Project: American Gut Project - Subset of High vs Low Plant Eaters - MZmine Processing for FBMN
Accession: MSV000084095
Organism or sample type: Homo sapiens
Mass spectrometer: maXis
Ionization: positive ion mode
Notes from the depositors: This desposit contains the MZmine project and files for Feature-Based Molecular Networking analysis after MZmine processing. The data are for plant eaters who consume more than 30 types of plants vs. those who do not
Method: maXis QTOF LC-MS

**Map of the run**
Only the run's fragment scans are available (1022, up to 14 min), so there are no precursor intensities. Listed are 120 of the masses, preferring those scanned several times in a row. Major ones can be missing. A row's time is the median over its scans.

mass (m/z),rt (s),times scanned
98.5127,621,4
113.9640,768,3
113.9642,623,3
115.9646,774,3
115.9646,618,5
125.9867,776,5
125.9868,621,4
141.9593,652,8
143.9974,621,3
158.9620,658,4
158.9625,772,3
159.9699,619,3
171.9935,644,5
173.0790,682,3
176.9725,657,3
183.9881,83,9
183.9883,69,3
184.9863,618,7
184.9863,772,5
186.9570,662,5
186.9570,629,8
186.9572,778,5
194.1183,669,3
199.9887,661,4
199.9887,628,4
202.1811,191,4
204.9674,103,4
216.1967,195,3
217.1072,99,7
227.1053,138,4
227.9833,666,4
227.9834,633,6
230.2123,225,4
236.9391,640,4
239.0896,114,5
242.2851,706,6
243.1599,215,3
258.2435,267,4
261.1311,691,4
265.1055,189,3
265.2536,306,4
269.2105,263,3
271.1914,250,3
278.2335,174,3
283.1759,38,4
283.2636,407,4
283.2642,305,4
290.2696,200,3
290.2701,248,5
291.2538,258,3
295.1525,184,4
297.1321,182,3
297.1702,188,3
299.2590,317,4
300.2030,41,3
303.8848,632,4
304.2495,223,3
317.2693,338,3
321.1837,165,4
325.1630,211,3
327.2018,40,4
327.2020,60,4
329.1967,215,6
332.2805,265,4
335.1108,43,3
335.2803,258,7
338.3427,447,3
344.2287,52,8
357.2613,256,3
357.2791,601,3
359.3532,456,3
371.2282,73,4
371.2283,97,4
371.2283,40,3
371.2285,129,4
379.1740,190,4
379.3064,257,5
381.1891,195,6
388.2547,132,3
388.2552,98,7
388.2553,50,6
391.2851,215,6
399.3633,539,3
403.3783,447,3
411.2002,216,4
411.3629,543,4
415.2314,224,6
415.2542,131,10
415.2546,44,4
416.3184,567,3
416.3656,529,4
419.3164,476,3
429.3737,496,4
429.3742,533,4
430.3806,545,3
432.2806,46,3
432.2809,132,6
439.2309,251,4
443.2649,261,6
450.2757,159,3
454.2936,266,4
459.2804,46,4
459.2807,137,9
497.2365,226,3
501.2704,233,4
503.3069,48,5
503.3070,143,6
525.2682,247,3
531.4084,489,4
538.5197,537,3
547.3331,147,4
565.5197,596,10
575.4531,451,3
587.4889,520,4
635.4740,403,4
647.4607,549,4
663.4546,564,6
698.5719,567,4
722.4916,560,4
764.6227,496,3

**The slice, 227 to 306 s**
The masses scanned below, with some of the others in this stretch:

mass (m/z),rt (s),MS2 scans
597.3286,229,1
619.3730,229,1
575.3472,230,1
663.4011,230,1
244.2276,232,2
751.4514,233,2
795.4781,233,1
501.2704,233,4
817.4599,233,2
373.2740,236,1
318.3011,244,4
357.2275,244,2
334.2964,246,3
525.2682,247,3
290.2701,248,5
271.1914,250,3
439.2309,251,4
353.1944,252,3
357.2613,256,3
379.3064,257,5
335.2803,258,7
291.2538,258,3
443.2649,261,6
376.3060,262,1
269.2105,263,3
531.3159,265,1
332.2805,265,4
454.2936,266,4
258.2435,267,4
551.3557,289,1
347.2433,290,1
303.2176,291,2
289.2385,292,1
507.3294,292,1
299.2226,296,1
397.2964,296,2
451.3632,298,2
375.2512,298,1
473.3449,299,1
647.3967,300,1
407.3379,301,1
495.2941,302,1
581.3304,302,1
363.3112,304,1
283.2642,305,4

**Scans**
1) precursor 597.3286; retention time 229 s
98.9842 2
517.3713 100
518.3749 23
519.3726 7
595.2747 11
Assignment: [M+Na]+ of C26H54O11S; a weak lead is CCCCCCCCCCCCOCCOCCOCCOCCOCCOCCOCCOS(=O)(=O)O or something close to it. This ion alone may not settle the call.
Peaks: 517.3713 C26H54NaO8+ (loss of SO3)

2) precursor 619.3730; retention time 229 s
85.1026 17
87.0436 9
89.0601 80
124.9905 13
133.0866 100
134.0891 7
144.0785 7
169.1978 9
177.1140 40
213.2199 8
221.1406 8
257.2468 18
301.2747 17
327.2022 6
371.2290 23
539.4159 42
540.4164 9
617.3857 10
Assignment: [M+H]+ of C28H58O12S; a weak lead is CCCCCCCCCCCCOCCOCCOCCOCCOCCOCCOCCOCCOS(=O)(=O)O or something close to it. Class: Organic sulfuric acids and derivatives.
Peaks: 87.0436 C4H7O2+; 89.0601 C4H9O2+; 124.9905 C2H5O4S+; 133.0866 C6H13O3+; 221.1406 C10H21O5+; 301.2747 C18H37O3+; 371.2290 C16H35O9+; 539.4159 C28H59O9+ (loss of SO3)

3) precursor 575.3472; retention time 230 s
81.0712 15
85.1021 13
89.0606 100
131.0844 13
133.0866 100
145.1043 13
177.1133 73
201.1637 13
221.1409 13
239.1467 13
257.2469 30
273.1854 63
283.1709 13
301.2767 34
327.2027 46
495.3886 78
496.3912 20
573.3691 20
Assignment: Comes out with scan 1, and together they fit one molecule, C26H54O11S, as [M+Na]+ there and [M+H]+ here. [M+H]+ of C26H54O11S; a weak lead is CCCCCCCCCCCCOCCOCCOCCOCCOCCOCCOCCOS(=O)(=O)O or something close to it.
Peaks: 85.1021 C6H13+; 89.0606 C4H9O2+; 133.0866 C6H13O3+; 145.1043 C8H17S+; 177.1133 C8H17O4+; 201.1637 C15H21+; 239.1467 C14H23OS+; 273.1854 C18H25O2+; 283.1709 C19H23O2+; 301.2767 C18H37O3+; 327.2027 C14H31O8+; 495.3886 C26H55O8+ (loss of SO3)

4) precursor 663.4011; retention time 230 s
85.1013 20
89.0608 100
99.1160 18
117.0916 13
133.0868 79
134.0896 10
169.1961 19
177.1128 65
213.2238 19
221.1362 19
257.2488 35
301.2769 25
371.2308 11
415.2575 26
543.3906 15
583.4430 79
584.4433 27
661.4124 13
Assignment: C30H63O13S+; most likely C30H62O13S as [M+H]+. No structure assigned.
Structure candidates for C30H62O13S [M+H]+, most likely first: 0.44 CCCCCCCCCCCCOCCOCCOCCOCCOCCOCCOCCOCCOCCOS(=O)(=O)O; 0.56 other
Peaks: 85.1013 C6H13+; 89.0608 C4H9O2+; 117.0916 C6H13O2+; 133.0868 C6H13O3+; 169.1961 C12H25+; 177.1128 C8H17O4+; 221.1362 C14H21S+; 257.2488 C16H33O2+; 371.2308 C16H35O9+; 415.2575 C18H39O10+; 583.4430 C30H63O10+ (loss of SO3)

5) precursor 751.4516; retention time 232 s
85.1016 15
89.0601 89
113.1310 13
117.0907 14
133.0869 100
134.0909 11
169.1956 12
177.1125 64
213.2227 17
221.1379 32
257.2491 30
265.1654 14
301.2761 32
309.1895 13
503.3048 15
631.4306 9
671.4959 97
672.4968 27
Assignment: Best ion formula, uncertain: C34H71O15S+.
Peaks: 85.1016 C6H13+; 89.0601 C4H9O2+; 117.0907 C6H13O2+; 133.0869 C6H13O3+; 169.1956 C12H25+; 177.1125 C8H17O4+; 213.2227 C14H29O+; 257.2491 C16H33O2+; 265.1654 C12H25O6+; 301.2761 C18H37O3+; 309.1895 C18H29O2S+; 631.4306 C30H63O13+; 671.4959 C34H71O12+ (loss of SO3)

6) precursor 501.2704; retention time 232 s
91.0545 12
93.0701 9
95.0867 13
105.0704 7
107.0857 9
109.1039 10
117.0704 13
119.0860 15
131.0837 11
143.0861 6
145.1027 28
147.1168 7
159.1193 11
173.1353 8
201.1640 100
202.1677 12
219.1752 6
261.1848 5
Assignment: C25H41O10+; most likely C25H40O10 as [M+H]+. No structure assigned.
Peaks: 91.0545 C7H7+; 93.0701 C7H9+; 95.0867 C7H11+; 105.0704 C8H9+; 107.0857 C8H11+; 117.0704 C9H9+; 119.0860 C9H11+; 143.0861 C11H11+; 145.1027 C11H13+; 147.1168 C11H15+; 201.1640 C15H21+; 219.1752 C15H23O+; 261.1848 C17H25O2+

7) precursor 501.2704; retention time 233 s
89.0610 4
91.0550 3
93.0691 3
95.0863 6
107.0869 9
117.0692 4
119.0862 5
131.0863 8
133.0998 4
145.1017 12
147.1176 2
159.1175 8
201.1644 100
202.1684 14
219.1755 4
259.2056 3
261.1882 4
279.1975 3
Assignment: Best ion formula, uncertain: C25H41O10+.
Peaks: 89.0610 C4H9O2+; 95.0863 C7H11+; 107.0869 C8H11+; 119.0862 C9H11+; 131.0863 C10H11+; 145.1017 C11H13+; 159.1175 C12H15+; 201.1644 C15H21+

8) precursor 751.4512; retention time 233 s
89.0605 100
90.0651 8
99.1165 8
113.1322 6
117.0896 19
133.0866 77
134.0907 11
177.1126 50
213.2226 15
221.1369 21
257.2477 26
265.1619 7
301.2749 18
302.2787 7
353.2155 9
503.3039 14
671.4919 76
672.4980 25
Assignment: Best ion formula, uncertain: C34H71O15S+.
Peaks: 89.0605 C4H9O2+; 99.1165 C7H15+; 113.1322 C8H17+; 133.0866 C6H13O3+; 177.1126 C8H17O4+; 213.2226 C14H29O+; 221.1369 C14H21S+; 257.2477 C16H33O2+; 265.1619 C16H25OS+; 301.2749 C18H37O3+; 353.2155 C20H33O3S+

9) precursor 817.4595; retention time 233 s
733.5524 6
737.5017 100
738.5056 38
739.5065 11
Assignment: [M+Na]+ of C36H74O16S; a weak lead is CCCCCCCCCCCCOCCOCCOCCOCCOCCOCCOCCOCCOCCOCCOCCOCCOS(=O)(=O)O or something close to it. This ion alone may not settle the call.
Peaks: 737.5017 C36H74NaO13+ (loss of SO3)

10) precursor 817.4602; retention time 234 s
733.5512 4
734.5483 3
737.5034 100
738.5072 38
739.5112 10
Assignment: [M+Na]+ of C36H74O16S; a weak lead is CCCCCCCCCCCCOCCOCCOCCOCCOCCOCCOCCOCCOCCOCCOCCOCCOS(=O)(=O)O or something close to it. This ion alone may not settle the call.
Peaks: 737.5034 C36H74NaO13+ (loss of SO3)

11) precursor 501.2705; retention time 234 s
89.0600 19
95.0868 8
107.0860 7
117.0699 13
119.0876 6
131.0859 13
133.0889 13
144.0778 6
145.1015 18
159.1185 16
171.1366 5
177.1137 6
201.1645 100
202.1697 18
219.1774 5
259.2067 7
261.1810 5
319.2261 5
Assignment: C25H41O10+; most likely C25H40O10 as [M+H]+. No structure assigned.
Peaks: 89.0600 C4H9O2+; 95.0868 C7H11+; 107.0860 C8H11+; 117.0699 C9H9+; 131.0859 C10H11+; 145.1015 C11H13+; 177.1137 C8H17O4+; 201.1645 C15H21+; 259.2067 C18H27O+; 319.2261 C20H31O3+

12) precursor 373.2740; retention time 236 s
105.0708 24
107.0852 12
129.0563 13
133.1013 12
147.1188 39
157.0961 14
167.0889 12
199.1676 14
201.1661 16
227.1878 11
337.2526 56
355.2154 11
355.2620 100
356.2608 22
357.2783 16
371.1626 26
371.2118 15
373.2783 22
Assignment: The ion is C24H37O3+.

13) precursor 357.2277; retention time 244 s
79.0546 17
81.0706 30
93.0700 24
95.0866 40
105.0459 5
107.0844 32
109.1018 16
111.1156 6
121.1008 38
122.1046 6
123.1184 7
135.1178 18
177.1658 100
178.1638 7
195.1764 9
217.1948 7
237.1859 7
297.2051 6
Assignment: C19H33O6+; most likely C19H32O6 as [M+H]+. No structure assigned.
Peaks: 79.0546 C6H7+; 81.0706 C6H9+; 93.0700 C7H9+; 95.0866 C7H11+; 109.1018 C8H13+; 121.1008 C9H13+; 135.1178 C10H15+; 217.1948 C16H25+; 237.1859 C15H25O2+

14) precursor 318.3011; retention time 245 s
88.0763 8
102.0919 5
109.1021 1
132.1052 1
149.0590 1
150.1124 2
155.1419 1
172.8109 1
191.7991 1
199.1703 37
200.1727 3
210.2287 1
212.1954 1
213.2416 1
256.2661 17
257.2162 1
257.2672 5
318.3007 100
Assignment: Best ion formula, uncertain: C18H40NO3+.

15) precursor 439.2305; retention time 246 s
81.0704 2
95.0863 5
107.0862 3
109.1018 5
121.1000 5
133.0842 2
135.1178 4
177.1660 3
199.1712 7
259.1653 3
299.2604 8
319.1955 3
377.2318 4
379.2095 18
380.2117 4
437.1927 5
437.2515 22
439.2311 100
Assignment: C21H36NaO8+; most likely C21H36O8 as [M+Na]+. No structure assigned.
Peaks: 81.0704 C6H9+; 95.0863 C7H11+; 107.0862 C8H11+; 109.1018 C8H13+; 135.1178 C10H15+; 199.1712 C12H23O2+; 299.2604 C18H35O3+; 377.2318 C20H34NaO5+ (loss of CH2O3); 379.2095 C19H32NaO6+ (loss of C2H4O2); 439.2311 precursor

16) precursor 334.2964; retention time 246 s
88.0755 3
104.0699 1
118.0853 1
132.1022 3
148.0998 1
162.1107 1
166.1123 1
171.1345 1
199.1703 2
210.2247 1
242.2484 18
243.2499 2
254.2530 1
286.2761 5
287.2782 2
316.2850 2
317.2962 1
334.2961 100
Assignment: Formula candidates: C18H40NO4+, score 0.82. Top candidate: [M+H]+ of C18H39NO4. Assuming C18H40NO4+: peaks explained: 316.2850 C18H38NO3+, 286.2761 C17H36NO2+, 242.2484 C15H32NO+, 132.1022 C6H14NO2+, 88.0755 C4H10NO+.

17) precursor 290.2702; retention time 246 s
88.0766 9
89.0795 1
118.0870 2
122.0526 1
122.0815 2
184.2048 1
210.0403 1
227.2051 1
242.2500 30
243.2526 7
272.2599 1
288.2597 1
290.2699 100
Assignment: C16H36NO3+; most likely C16H35NO3 as [M+H]+. No structure assigned. Class: Organonitrogen compounds.
Structure candidates for C16H35NO3 [M+H]+, most likely first: 0.46 N,N-bis(2-hydroxyethyl)dodecan-1-amine oxide, CCCCCCCCCCCC[N+]([O-])(CCO)CCO; 0.54 other
Peaks: 88.0766 C4H10NO+; 118.0870 C5H12NO2+; 122.0815 C4H12NO3+; 242.2500 C15H32NO+ (loss of CH4O2); 272.2599 C16H34NO2+ (loss of H2O); 290.2699 precursor

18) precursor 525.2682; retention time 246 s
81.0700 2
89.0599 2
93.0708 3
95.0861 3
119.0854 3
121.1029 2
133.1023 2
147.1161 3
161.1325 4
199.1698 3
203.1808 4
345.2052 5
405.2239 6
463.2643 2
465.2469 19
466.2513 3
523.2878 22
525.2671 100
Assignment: Losses from the precursor: C6H12O6 to 345.2052. Low-mass fragments fit 161.1325 C12H17+, 133.1023 C10H13+, 119.0854 C9H11+, 95.0861 C7H11+, 93.0708 C7H9+, 89.0599 C4H9O2+, 81.0700 C6H9+.

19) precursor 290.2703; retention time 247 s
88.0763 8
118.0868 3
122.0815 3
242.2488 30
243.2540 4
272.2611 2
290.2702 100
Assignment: Best ion formula, uncertain: C16H36NO3+.
Structure candidates for C16H36NO3 [M]+, most likely first: 0.43 dodecyl-hydroxy-bis(2-hydroxyethyl)azanium, CCCCCCCCCCCC[N+](O)(CCO)CCO; 0.57 other
Peaks: 88.0763 C4H10NO+; 118.0868 C5H12NO2+; 122.0815 C4H12NO3+; 242.2488 C15H32NO+ (loss of CH4O2); 272.2611 C16H34NO2+ (loss of H2O); 290.2702 precursor

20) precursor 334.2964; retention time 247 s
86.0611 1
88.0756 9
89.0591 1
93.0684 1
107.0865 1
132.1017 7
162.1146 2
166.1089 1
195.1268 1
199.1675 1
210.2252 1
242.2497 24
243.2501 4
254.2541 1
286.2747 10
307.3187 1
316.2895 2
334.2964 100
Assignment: C18H40NO4+; most likely C18H39NO4 as [M+H]+. No structure assigned.
Structure candidates for C18H39NO4 [M+H]+, most likely first: 0.12 CCCCCCCCCCCC[N+]([O-])(CCO)CCOCCO (in silico); 0.12 3-[2,3-dihydroxypropyl(dodecyl)amino]propane-1,2-diol, CCCCCCCCCCCCN(CC(O)CO)CC(O)CO; 0.76 other
Peaks: 88.0756 C4H10NO+; 132.1017 C6H14NO2+; 166.1089 C6H16NO4+; 242.2497 C15H32NO+ (loss of C3H8O3); 286.2747 C17H36NO2+ (loss of CH4O2); 334.2964 precursor

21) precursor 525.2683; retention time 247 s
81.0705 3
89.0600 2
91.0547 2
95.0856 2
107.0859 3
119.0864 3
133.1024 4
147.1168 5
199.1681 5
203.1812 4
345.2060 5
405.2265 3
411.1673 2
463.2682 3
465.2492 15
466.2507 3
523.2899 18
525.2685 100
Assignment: Losses from the precursor: C2H4O2 to 465.2492, C6H12O6 to 345.2060. Low-mass fragments fit 147.1168 C11H15+, 133.1024 C10H13+, 119.0864 C9H11+, 107.0859 C8H11+, 95.0856 C7H11+, 91.0547 C7H7+, 89.0600 C4H9O2+, 81.0705 C6H9+.

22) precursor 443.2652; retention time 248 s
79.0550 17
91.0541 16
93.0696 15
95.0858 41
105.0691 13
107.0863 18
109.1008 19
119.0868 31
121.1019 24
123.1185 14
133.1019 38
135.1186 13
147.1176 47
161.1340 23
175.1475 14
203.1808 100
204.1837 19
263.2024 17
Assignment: Best ion formula, uncertain: C23H39O8+.
Structure candidates for C23H38O8 [M+H]+, most likely first: 0.11 Cochliobolin E, CC(=O)OCC1C2C(COC3OC(CO)C(O)C(O)C3O)=C(C)C1(C)CCC2C(C)C; 0.89 other
Peaks: 79.0550 C6H7+; 91.0541 C7H7+; 93.0696 C7H9+; 95.0858 C7H11+; 107.0863 C8H11+; 109.1008 C8H13+; 119.0868 C9H11+; 121.1019 C9H13+; 133.1019 C10H13+; 147.1176 C11H15+; 161.1340 C12H17+; 203.1808 C15H23+; 263.2024 C17H27O2+

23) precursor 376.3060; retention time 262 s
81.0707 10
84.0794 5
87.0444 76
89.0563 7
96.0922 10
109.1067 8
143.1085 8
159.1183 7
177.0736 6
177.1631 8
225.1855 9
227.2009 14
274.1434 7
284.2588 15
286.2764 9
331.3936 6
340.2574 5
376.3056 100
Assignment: Best ion formula, uncertain: C20H42NO5+.
Peaks: 81.0707 C6H9+; 87.0444 C4H7O2+; 159.1183 C12H15+; 227.2009 C14H27O2+; 284.2588 C17H34NO2+ (loss of C3H8O3); 286.2764 C17H36NO2+ (loss of C3H6O3); 376.3056 precursor

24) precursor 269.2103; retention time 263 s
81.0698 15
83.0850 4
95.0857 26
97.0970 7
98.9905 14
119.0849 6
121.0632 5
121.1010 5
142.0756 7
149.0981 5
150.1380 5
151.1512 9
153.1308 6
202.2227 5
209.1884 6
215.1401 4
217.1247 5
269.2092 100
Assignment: Low-mass fragments fit 121.1010 C9H13+, 95.0857 C7H11+, 83.0850 C6H11+, 81.0698 C6H9+.

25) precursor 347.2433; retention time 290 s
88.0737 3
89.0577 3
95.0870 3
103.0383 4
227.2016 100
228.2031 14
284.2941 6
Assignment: Formula candidates: C18H35O6+, score 0.12.

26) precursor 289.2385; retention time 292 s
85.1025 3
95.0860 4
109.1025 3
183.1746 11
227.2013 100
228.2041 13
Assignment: Likely Diethylene glycol monolaurate, CCCCCCCCCCCC(=O)OCCOCCO or a close isomer (C16H32O4, [M+H]+). Class: Fatty Acyls.
Peaks: 95.0860 C7H11+; 183.1746 C12H23O+; 227.2013 C14H27O2+ (loss of C2H6O2)

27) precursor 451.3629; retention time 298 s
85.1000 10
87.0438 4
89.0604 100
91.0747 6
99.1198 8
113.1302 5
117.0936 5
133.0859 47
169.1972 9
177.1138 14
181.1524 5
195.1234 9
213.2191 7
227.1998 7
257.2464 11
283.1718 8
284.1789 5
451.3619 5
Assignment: Best ion formula, uncertain: C24H51O7+. A better scan would help confirm this.
Structure candidates for C24H50O7 [M+H]+, most likely first: 0.29 Hexaethylene glycol monododecyl ether, CCCCCCCCCCCCOCCOCCOCCOCCOCCOCCO; 0.71 other
Peaks: 87.0438 C4H7O2+; 91.0747 C4H11O2+; 195.1234 C8H19O5+; 451.3619 precursor

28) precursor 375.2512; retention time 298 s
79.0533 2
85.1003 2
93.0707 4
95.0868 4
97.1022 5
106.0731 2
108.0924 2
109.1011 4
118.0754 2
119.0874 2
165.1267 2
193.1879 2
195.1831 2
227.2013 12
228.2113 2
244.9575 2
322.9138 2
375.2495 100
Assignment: Low-mass fragments fit 109.1011 C8H13+, 97.1022 C7H13+, 95.0868 C7H11+, 93.0707 C7H9+.

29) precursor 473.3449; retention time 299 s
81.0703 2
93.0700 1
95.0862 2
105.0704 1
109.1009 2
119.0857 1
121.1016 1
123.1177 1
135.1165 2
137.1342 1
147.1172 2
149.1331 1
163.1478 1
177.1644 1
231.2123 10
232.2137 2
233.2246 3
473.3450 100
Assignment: [M+Na]+ of C24H50O7; a weak lead is Hexaethylene glycol monododecyl ether, CCCCCCCCCCCCOCCOCCOCCOCCOCCOCCO or something close to it. Class: Organooxygen compounds. This ion alone may not settle the call.
Peaks: 81.0703 C6H9+; 93.0700 C7H9+; 95.0862 C7H11+; 105.0704 C8H9+; 109.1009 C8H13+; 119.0857 C9H11+; 121.1016 C9H13+; 123.1177 C9H15+; 135.1165 C10H15+; 147.1172 C11H15+; 149.1331 C11H17+; 163.1478 C12H19+; 177.1644 C13H21+; 231.2123 C17H27+

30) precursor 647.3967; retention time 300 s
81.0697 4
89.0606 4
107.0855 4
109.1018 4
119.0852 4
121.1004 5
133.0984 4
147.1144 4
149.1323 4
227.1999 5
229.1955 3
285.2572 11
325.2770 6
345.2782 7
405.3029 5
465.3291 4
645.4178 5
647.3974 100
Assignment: Low-mass fragments fit 149.1323 C11H17+, 119.0852 C9H11+, 109.1018 C8H13+, 107.0855 C8H11+, 89.0606 C4H9O2+, 81.0697 C6H9+. Possible markers: 89.0606 (polyethylene glycol unit).

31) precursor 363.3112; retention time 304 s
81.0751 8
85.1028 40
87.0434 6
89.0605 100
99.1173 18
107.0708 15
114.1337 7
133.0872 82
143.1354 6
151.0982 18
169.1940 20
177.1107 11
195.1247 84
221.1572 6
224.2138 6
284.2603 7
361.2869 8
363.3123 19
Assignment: Best ion formula, uncertain: C20H43O5+. A better scan would help confirm this.
Structure candidates for C20H42O5 [M+H]+, most likely first: 0.20 3,6,9,12-Tetraoxatetracosan-1-ol, CCCCCCCCCCCCOCCOCCOCCOCCO; 0.03 2-[2-[2-[2-(2-methylundecoxy)ethoxy]ethoxy]ethoxy]ethanol, CCCCCCCCCC(C)COCCOCCOCCOCCO; 0.03 2-[2-[2-(2-dodecan-2-yloxyethoxy)ethoxy]ethoxy]ethanol, CCCCCCCCCCC(C)OCCOCCOCCOCCO; 0.74 other
Peaks: 87.0434 C4H7O2+; 99.1173 C7H15+; 107.0708 C4H11O3+; 195.1247 C8H19O5+; 363.3123 precursor

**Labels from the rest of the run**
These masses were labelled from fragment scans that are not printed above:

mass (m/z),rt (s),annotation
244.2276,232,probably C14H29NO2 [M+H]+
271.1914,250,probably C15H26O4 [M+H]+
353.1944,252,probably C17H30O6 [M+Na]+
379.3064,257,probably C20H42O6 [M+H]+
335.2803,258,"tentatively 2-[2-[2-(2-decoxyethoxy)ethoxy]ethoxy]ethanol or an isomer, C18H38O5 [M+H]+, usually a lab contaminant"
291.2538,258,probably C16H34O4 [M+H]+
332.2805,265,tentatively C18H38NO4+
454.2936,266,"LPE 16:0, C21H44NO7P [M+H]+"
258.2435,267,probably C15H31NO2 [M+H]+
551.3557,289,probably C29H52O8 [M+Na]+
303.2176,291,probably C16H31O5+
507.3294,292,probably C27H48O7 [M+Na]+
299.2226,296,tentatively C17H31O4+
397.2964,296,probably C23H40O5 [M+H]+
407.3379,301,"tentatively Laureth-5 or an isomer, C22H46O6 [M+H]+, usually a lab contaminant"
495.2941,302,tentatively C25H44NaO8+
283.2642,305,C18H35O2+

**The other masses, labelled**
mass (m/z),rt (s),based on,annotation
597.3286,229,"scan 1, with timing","probably [M+Na]+ of the molecule that gives 575.3472 (tentatively CCCCCCCCCCCCOCCOCCOCCOCCOCCOCCOCCOS(=O)(=O)O or an isomer), usually a lab contaminant"
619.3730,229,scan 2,"tentatively CCCCCCCCCCCCOCCOCCOCCOCCOCCOCCOCCOCCOS(=O)(=O)O or an isomer, C28H58O12S [M+H]+, usually a lab contaminant"
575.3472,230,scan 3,"tentatively CCCCCCCCCCCCOCCOCCOCCOCCOCCOCCOCCOS(=O)(=O)O or an isomer, C26H54O11S [M+H]+, usually a lab contaminant"
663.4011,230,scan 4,probably C30H62O13S [M+H]+
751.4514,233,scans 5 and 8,tentatively C34H71O15S+
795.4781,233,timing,"probably [M+H]+ of the molecule that gives 817.4599 (C36H74O16S), usually a lab contaminant"
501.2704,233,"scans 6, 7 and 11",probably C25H40O10 [M+H]+
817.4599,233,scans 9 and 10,"tentatively CCCCCCCCCCCCOCCOCCOCCOCCOCCOCCOCCOCCOCCOCCOCCOCCOS(=O)(=O)O or an isomer, C36H74O16S [M+Na]+, usually a lab contaminant"
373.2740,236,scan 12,probably C24H37O3+
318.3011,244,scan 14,tentatively C18H40NO3+
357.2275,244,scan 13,probably C19H32O6 [M+H]+
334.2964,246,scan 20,probably C18H39NO4 [M+H]+
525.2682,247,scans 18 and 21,unassigned
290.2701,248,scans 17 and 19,probably C16H35NO3 [M+H]+
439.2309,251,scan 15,probably C21H36O8 [M+Na]+
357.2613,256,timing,"probably [M+Na]+ of the molecule that gives 335.2803 (C18H38O5), usually a lab contaminant"
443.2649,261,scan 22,tentatively C23H39O8+
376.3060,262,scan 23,tentatively C20H42NO5+
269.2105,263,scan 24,unassigned
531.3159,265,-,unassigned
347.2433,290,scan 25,unassigned
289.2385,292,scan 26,"likely Diethylene glycol monolaurate or an isomer, C16H32O4 [M+H]+, usually a lab contaminant"
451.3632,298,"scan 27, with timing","probably [M+H]+ of the molecule that gives 473.3449 (tentatively Hexaethylene glycol monododecyl ether or an isomer), usually a lab contaminant"
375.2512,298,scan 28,unassigned
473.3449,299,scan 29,"tentatively Hexaethylene glycol monododecyl ether or an isomer, C24H50O7 [M+Na]+, usually a lab contaminant"
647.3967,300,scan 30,unassigned
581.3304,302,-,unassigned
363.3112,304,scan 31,tentatively C20H43O5+

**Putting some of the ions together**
- At 230 s, 2 masses probably come from one molecule, tentatively CCCCCCCCCCCCOCCOCCOCCOCCOCCOCCOCCOS(=O)(=O)O or an isomer (C26H54O11S), usually a lab contaminant: 575.3472 [M+H]+ and 597.3286 [M+Na]+.
- At 233 s, 2 masses probably come from one molecule, tentatively CCCCCCCCCCCCOCCOCCOCCOCCOCCOCCOCCOCCOCCOCCOCCOCCOS(=O)(=O)O or an isomer (C36H74O16S), usually a lab contaminant: 817.4599 [M+Na]+ and 795.4781 [M+H]+.
- At 258 s, 2 masses probably come from one molecule, tentatively 2-[2-[2-(2-decoxyethoxy)ethoxy]ethoxy]ethanol or an isomer (C18H38O5), usually a lab contaminant: 335.2803 [M+H]+ and 357.2613 [M+Na]+.
- At 299 s, 2 masses probably come from one molecule, tentatively Hexaethylene glycol monododecyl ether or an isomer (C24H50O7), usually a lab contaminant: 473.3449 [M+Na]+ and 451.3632 [M+H]+.